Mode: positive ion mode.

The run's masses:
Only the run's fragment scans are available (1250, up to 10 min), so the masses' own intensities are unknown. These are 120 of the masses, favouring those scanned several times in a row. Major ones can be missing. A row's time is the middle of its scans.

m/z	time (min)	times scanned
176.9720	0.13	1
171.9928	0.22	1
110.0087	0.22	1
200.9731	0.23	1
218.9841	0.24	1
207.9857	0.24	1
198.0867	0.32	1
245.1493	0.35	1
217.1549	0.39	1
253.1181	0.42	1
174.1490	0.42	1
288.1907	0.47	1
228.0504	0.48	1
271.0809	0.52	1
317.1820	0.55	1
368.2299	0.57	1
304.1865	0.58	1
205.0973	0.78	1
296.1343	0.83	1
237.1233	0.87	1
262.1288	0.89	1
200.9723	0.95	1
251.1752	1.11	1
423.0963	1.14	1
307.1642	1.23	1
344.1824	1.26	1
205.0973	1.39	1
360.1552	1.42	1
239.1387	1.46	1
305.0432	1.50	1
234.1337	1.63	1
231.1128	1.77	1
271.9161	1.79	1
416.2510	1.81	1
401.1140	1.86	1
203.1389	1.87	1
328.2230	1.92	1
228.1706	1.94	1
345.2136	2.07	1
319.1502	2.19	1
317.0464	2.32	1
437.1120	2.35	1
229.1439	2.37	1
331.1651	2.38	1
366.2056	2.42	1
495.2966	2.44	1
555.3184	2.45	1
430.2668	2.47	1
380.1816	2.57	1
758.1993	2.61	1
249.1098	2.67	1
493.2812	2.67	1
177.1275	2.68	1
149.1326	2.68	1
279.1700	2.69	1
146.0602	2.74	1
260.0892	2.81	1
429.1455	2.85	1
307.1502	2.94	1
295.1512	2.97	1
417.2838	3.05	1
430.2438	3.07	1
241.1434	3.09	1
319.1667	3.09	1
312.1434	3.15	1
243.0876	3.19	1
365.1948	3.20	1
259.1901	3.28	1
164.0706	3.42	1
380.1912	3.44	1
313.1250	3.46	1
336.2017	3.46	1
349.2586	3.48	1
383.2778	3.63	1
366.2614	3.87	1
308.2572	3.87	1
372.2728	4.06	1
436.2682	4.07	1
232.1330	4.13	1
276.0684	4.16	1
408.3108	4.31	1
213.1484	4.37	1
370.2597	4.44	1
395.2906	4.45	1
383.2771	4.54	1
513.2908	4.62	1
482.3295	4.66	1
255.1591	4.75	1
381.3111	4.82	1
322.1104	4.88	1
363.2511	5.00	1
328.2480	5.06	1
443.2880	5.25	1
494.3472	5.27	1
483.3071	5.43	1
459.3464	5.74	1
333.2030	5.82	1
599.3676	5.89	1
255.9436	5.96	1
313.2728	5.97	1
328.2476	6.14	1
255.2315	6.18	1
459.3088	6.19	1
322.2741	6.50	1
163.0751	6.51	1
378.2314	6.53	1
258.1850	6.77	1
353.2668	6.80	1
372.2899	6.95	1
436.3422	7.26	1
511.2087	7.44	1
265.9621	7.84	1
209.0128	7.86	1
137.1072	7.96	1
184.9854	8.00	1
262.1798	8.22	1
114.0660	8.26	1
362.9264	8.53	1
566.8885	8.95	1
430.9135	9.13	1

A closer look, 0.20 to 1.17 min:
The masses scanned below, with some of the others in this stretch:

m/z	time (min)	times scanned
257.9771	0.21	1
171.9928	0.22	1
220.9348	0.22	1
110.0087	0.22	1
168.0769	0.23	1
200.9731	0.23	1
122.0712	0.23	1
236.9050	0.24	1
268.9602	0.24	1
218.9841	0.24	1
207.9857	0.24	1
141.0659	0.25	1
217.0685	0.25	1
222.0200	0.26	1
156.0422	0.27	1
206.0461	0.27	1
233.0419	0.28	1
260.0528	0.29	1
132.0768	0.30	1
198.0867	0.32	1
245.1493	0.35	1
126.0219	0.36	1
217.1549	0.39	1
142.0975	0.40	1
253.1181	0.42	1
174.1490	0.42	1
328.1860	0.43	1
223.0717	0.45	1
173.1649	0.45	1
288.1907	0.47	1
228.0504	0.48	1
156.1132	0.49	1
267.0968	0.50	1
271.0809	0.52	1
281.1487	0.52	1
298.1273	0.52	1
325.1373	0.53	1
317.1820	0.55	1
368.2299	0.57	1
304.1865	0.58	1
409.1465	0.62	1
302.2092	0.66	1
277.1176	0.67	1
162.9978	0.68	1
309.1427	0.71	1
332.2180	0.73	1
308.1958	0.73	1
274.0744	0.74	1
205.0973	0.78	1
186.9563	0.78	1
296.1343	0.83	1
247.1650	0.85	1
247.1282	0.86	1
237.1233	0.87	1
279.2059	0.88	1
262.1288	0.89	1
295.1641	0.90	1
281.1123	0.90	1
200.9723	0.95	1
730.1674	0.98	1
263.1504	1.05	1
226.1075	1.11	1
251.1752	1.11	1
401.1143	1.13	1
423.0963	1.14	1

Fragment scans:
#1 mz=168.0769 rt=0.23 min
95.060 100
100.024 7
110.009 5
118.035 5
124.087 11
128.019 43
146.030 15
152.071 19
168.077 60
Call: [M+H]+ of C7H9N3O2, probably Spinacine, O=C(O)C1Cc2[nH]cnc2CN1. Class: Carboxylic acids and derivatives.
Peaks:
- 95.060 = C5H7N2+ (C2H3NO2 lost)
- 124.087 = C6H10N3+ (CO2 lost)
- 168.077 = C7H10N3O2+ (precursor)
Ranked candidates for C7H9N3O2 [M+H]+:
- Spinacine, O=C(O)C1Cc2[nH]cnc2CN1 (0.83)
- something else (0.17)

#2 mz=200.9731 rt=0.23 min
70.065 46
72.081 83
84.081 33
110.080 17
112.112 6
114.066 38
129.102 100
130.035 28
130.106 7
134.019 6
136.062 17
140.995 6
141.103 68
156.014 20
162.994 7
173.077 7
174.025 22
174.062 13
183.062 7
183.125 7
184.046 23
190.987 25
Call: Formula: undetermined. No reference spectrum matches.

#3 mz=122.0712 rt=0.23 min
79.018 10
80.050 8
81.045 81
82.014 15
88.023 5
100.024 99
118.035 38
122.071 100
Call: The ion is C6H8N3+. This ion alone may not settle the call.

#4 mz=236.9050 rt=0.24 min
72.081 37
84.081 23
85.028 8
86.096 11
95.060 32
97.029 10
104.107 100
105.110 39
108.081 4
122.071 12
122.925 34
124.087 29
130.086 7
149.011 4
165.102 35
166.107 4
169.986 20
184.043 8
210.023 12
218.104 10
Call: Formula: undetermined. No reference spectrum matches.

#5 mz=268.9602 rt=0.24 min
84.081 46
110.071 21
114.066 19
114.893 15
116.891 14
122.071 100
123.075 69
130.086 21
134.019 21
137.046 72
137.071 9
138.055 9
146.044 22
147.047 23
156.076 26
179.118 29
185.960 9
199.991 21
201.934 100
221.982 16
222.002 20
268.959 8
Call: Formula: undetermined. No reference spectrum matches.

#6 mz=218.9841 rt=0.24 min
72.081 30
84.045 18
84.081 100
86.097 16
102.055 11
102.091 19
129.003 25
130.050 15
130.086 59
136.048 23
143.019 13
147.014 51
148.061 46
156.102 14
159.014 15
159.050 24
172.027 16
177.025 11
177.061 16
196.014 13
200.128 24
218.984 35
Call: Reads as inorganic or metal-containing ion. A better scan would help confirm this.

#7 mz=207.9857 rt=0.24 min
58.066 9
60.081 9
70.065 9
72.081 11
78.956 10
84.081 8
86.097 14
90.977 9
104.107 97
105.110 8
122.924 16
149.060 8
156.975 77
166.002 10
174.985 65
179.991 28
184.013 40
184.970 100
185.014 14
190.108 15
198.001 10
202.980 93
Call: Reads as inorganic or metal-containing ion.

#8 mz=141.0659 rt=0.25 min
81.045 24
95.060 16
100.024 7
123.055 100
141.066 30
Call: [M+H]+ of C6H8N2O2; best candidate, uncertain: imidazole propionate, O=C(O)CCc1c[nH]cn1. Class: Azoles.
Peaks:
- 81.045 = C4H5N2+ (C2H4O2 lost)
- 95.060 = C5H7N2+ (CH2O2 lost)
- 123.055 = C6H7N2O+ (H2O lost)
- 141.066 = C6H9N2O2+ (precursor)
Ranked candidates for C6H8N2O2 [M+H]+:
- imidazole propionate, O=C(O)CCc1c[nH]cn1 (0.53)
- 2-(1,2-dihydropyrazin-2-yl)acetic acid, O=C(O)CC1C=NC=CN1 (0.05)
- something else (0.42)

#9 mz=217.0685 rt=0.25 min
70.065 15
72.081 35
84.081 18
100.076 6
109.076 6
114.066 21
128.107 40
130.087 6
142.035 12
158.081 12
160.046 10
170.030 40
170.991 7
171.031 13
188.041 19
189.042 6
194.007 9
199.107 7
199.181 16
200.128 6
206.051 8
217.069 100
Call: By mass alone: 114.066 C4H8N3O+, 109.076 C6H9N2+, 70.065 C4H8N+. Formula: undetermined. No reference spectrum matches.

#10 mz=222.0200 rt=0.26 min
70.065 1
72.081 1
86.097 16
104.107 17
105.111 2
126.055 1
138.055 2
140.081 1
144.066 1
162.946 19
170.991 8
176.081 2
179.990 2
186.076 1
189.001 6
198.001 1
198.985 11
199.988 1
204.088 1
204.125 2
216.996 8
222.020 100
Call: Ion formula probably C5H13KNO4S+. This spectrum alone may not be enough to confirm it.

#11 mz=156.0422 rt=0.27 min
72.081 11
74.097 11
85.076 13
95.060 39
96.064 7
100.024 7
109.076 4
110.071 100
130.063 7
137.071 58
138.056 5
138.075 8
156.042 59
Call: Reads as inorganic or metal-containing ion. A better scan would help confirm this.

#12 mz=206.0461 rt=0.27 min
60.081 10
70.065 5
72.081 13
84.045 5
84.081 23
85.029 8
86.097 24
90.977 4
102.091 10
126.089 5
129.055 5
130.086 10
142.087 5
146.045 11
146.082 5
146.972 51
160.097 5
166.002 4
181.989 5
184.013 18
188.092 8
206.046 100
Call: Ion formula probably C5H13NNaO4S+. This spectrum alone may not be enough to confirm it.
Peaks:
- 60.081 = C3H10N+ (C2H3NaO4S lost)
- 70.065 = C4H8N+
- 72.081 = C4H10N+ (CH3NaO4S lost)
- 84.045 = C4H6NO+
- 84.081 = C5H10N+
- 85.029 = C4H5O2+
- 86.097 = C5H12N+ (HNaO4S lost)
- 102.091 = C5H12NO+ (HNaO3S lost)
- 126.089 = C5H13NNaO+ (SO3 lost)
- 146.972 = C2H4NaO4S+ (C3H9N lost)
- 206.046 = C5H13NNaO4S+ (precursor)
Ranked candidates:
- choline sulfate, C[N+](C)(C)CCOS(=O)(=O)[O-] as [M+Na]+ (0.36)
- (2-hydroxy-2-sulfoethyl)-trimethylazanium, C[N+](C)(C)CC(O)S(=O)(=O)O as [M+Na]+ (0.03)
- something else (0.61)

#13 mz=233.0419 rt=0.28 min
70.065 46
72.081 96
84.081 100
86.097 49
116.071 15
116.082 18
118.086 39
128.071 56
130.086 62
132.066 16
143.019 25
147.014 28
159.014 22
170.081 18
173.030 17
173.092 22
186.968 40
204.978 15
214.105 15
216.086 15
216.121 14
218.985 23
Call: By mass alone: 128.071 C6H10NO2+, 116.071 C5H10NO2+, 84.081 C5H10N+, 72.081 C4H10N+, 70.065 C4H8N+. Formula: undetermined. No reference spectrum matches.

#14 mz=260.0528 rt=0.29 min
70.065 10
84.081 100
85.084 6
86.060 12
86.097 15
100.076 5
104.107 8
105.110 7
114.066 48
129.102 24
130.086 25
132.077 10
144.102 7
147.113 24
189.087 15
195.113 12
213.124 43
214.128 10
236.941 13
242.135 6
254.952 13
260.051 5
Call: Ion formula probably C8H15KNO6+. This ion alone may not settle the call.

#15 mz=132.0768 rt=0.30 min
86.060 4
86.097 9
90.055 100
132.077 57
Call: [M+H]+ of C4H9N3O2, probably Creatine, CN(CC(=O)O)C(=N)N.
Peaks:
- 90.055 = C3H8NO2+ (CH2N2 lost)
- 132.077 = C4H10N3O2+ (precursor)
Ranked candidates for C4H9N3O2 [M+H]+:
- Creatine, CN(CC(=O)O)C(=N)N (0.87)
- something else (0.13)

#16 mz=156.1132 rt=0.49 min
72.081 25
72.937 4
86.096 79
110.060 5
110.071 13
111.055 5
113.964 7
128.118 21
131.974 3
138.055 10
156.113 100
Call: Ion C7H14N3O+, likely [M+H]+ of C7H13N3O; structure open.
Peaks:
- 72.081 = C4H10N+ (C3H4N2O lost)
- 86.096 = C5H12N+ (C2H2N2O lost)
- 110.060 = C6H8NO+ (CH6N2 lost)
- 110.071 = C5H8N3+ (C2H6O lost)
- 111.055 = C5H7N2O+ (C2H7N lost)
- 128.118 = C6H14N3+ (CO lost)
- 156.113 = C7H14N3O+ (precursor)

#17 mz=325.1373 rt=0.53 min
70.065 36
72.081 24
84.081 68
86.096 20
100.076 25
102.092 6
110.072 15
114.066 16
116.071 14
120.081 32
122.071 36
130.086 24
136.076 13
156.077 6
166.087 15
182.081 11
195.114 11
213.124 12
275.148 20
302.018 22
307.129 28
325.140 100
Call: By mass alone: 166.087 C9H12NO2+, 156.077 C6H10N3O2+, 136.076 C8H10NO+, 130.086 C6H12NO2+, 122.071 C6H8N3+, 120.081 C8H10N+, 116.071 C5H10NO2+, 102.092 C5H12NO+, 100.076 C5H10NO+, 86.096 C5H12N+, 84.081 C5H10N+, 72.081 C4H10N+, 70.065 C4H8N+. Candidate ion formulas, none certain: C13H22N2NaO6+ 0.08. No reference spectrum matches.

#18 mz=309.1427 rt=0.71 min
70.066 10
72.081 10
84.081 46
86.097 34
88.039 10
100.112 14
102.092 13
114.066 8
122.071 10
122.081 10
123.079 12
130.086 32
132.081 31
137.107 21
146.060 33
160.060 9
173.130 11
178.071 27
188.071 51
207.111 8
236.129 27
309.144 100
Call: Ion formula probably C13H22N2NaO5+. This ion alone may not settle the call.
Peaks:
- 70.066 = C4H8N+
- 72.081 = C4H10N+
- 84.081 = C5H10N+
- 86.097 = C5H12N+
- 88.039 = C3H6NO2+
- 100.112 = C6H14N+
- 102.092 = C5H12NO+
- 122.081 = C4H12NO3+ (C9H10NNaO2 lost)
- 130.086 = C6H12NO2+ (C7H10NNaO3 lost)
- 132.081 = C9H10N+
- 137.107 = C8H13N2+ (C5H9NaO5 lost)
- 146.060 = C9H8NO+
- 160.060 = C6H10NO4+ (C7H12NNaO lost)
- 178.071 = C6H12NO5+ (C7H10NNa lost)
- 188.071 = C11H10NO2+
- 207.111 = C9H16N2NaO2+ (C4H6O3 lost)
- 236.129 = C13H18NO3+
- 309.144 = C13H22N2NaO5+ (precursor)

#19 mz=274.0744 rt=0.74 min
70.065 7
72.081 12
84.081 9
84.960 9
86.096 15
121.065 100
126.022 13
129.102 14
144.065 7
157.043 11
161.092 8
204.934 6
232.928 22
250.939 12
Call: Ion C11H16NO5S+, likely [M+H]+ of C11H15NO5S; structure open. A better scan would help confirm this.
Peaks:
- 70.065 = C4H8N+
- 72.081 = C4H10N+
- 84.081 = C5H10N+ (C6H6O5S lost)
- 86.096 = C5H12N+ (C6H4O5S lost)
- 121.065 = C8H9O+ (C3H7NO4S lost)
- 126.022 = C2H8NO3S+ (C9H8O2 lost)
- 144.065 = C6H10NO3+ (C5H6O2S lost)
Ranked candidates for C11H15NO5S [M+H]+:
- O=C(CCc1cccc(O)c1)NCCS(=O)(=O)O (in silico) (0.17)
- something else (0.83)

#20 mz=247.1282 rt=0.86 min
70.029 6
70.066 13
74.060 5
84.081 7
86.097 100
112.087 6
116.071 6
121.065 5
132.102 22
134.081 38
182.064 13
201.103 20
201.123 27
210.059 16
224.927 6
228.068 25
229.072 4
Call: Ion C10H19N2O5+, likely [M+H]+ of C10H18N2O5; structure open.
Peaks:
- 70.029 = C3H4NO+ (C7H15NO4 lost)
- 70.066 = C4H8N+ (C6H11NO5 lost)
- 74.060 = C3H8NO+ (C7H11NO4 lost)
- 84.081 = C5H10N+ (C5H9NO5 lost)
- 86.097 = C5H12N+ (C5H7NO5 lost)
- 116.071 = C5H10NO2+ (C5H9NO3 lost)
- 121.065 = C8H9O+
- 132.102 = C6H14NO2+ (C4H5NO3 lost)
- 134.081 = C5H12NO3+ (C5H7NO2 lost)
- 201.123 = C9H17N2O3+ (CH2O2 lost)

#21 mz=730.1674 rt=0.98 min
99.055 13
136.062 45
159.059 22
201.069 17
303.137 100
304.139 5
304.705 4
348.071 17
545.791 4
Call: [M+H]+ of C23H37N7O14P2S, probably 3'-dephospho-acetyl-coenzyme A, CC(=O)SCCNC(=O)CCNC(=O)C(O)C(C)(C)COP(=O)(O)OP(=O)(O)OCC1OC(n2cnc3c(N)ncnc32)C(O)C1O. Class: Fatty Acyls.
Peaks:
- 99.055 = C4H7N2O+
- 136.062 = C5H6N5+ protonated adenine
- 159.059 = C6H11N2OS+
Ranked candidates for C23H37N7O14P2S [M+H]+:
- 3'-dephospho-acetyl-coenzyme A, CC(=O)SCCNC(=O)CCNC(=O)C(O)C(C)(C)COP(=O)(O)OP(=O)(O)OCC1OC(n2cnc3c(N)ncnc32)C(O)C1O (0.71)
- something else (0.29)

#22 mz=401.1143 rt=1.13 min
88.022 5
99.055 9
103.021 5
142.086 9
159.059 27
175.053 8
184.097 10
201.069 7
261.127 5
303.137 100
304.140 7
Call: [M+H]+ of C13H25N2O8PS, probably S-acetylphosphopantotheine, CC(=O)SCCNC(=O)CCNC(=O)C(O)C(C)(C)COP(=O)(O)O. Class: Carboxylic acids and derivatives.
Peaks:
- 88.022 = C3H6NS+
- 99.055 = C4H7N2O+
- 103.021 = C4H7OS+ (piece *CCSC(C)=O)
- 142.086 = C7H12NO2+
- 159.059 = C6H11N2OS+
- 175.053 = C6H11N2O2S+
- 184.097 = C9H14NO3+
- 201.069 = C8H13N2O2S+
- 261.127 = C11H21N2O3S+ (C2H5O5P lost)
- 303.137 = C13H23N2O4S+ (piece *CC(C)(C)C(O)C(=O)NCCC(=O)NCCSC(C)=O)
Ranked candidates for C13H25N2O8PS [M+H]+:
- S-acetylphosphopantotheine, CC(=O)SCCNC(=O)CCNC(=O)C(O)C(C)(C)COP(=O)(O)O (0.70)
- something else (0.30)

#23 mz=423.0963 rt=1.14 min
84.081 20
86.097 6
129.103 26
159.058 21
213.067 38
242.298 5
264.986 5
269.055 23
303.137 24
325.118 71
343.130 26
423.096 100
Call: Elutes with scan 22, and together they fit one molecule, C13H25N2O8PS, as [M+H]+ there and [M+Na]+ here. [M+Na]+ of C13H25N2O8PS, probably S-acetylphosphopantotheine, CC(=O)SCCNC(=O)CCNC(=O)C(O)C(C)(C)COP(=O)(O)O.
Peaks:
- 84.081 = C5H10N+
- 86.097 = C5H12N+
- 129.103 = C6H13N2O+
- 159.058 = C6H11N2OS+
- 325.118 = C13H22N2NaO4S+ (H3PO4 lost)
- 343.130 = C13H24N2NaO5S+ (HPO3 lost)
- 423.096 = C13H25N2NaO8PS+ (precursor)
Ranked candidates for C13H25N2O8PS [M+Na]+:
- S-acetylphosphopantotheine, CC(=O)SCCNC(=O)CCNC(=O)C(O)C(C)(C)COP(=O)(O)O (0.71)
- something else (0.29)

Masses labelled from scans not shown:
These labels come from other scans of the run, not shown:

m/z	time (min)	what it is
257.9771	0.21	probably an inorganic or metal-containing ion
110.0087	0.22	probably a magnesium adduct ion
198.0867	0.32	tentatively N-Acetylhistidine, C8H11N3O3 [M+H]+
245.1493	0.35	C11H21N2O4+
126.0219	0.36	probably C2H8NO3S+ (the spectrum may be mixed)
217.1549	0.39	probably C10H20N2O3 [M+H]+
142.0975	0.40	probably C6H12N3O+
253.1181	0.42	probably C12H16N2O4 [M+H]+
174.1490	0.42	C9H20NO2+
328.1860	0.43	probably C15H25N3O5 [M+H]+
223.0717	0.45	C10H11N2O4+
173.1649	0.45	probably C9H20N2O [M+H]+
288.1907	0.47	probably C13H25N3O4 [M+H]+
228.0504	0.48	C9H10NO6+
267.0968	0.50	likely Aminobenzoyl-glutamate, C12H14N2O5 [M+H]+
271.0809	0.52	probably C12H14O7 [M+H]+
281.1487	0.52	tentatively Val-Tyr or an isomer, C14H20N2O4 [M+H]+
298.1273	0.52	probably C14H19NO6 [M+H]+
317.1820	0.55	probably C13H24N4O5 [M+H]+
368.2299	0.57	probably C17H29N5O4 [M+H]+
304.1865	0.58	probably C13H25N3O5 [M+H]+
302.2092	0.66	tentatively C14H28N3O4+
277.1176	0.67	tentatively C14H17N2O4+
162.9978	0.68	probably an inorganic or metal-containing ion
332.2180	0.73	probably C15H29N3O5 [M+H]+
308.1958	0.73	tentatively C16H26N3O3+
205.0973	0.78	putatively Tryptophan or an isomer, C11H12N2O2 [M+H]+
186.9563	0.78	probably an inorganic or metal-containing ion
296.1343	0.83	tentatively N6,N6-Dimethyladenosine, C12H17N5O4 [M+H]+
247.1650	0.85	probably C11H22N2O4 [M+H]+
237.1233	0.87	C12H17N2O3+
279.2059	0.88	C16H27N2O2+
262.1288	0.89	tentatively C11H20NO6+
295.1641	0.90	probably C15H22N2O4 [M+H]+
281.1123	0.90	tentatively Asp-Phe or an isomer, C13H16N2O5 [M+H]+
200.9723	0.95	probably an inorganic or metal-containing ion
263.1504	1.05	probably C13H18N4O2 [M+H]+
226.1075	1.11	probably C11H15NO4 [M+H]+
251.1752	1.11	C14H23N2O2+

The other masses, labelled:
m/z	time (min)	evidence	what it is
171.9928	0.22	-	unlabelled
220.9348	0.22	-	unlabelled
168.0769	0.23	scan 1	likely Spinacine, C7H9N3O2 [M+H]+
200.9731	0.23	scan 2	unlabelled
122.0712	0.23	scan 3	probably C6H8N3+
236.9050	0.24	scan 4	unlabelled
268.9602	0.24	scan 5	unlabelled
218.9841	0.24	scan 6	probably an inorganic or metal-containing ion
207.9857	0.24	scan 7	probably an inorganic or metal-containing ion
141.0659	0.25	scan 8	tentatively imidazole propionate, C6H8N2O2 [M+H]+
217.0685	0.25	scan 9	unlabelled
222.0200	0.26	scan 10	tentatively C5H13KNO4S+
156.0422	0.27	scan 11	probably an inorganic or metal-containing ion
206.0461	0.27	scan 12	tentatively C5H13NNaO4S+
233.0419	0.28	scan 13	unlabelled
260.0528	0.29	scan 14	tentatively C8H15KNO6+
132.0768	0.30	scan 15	likely Creatine, C4H9N3O2 [M+H]+
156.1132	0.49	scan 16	probably C7H13N3O [M+H]+
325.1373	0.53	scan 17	unlabelled
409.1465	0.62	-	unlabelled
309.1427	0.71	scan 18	tentatively C13H22N2NaO5+
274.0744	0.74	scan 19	probably C11H15NO5S [M+H]+
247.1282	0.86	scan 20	probably C10H18N2O5 [M+H]+
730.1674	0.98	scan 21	likely 3'-dephospho-acetyl-coenzyme A, C23H37N7O14P2S [M+H]+
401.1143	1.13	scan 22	likely S-acetylphosphopantotheine, C13H25N2O8PS [M+H]+
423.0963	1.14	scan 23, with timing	probably [M+Na]+ of the molecule that gives 401.1143 (likely S-acetylphosphopantotheine)

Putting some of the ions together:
- At 1.13 min, 2 masses probably come from one molecule, likely S-acetylphosphopantotheine (C13H25N2O8PS): 401.1143 [M+H]+ and 423.0963 [M+Na]+.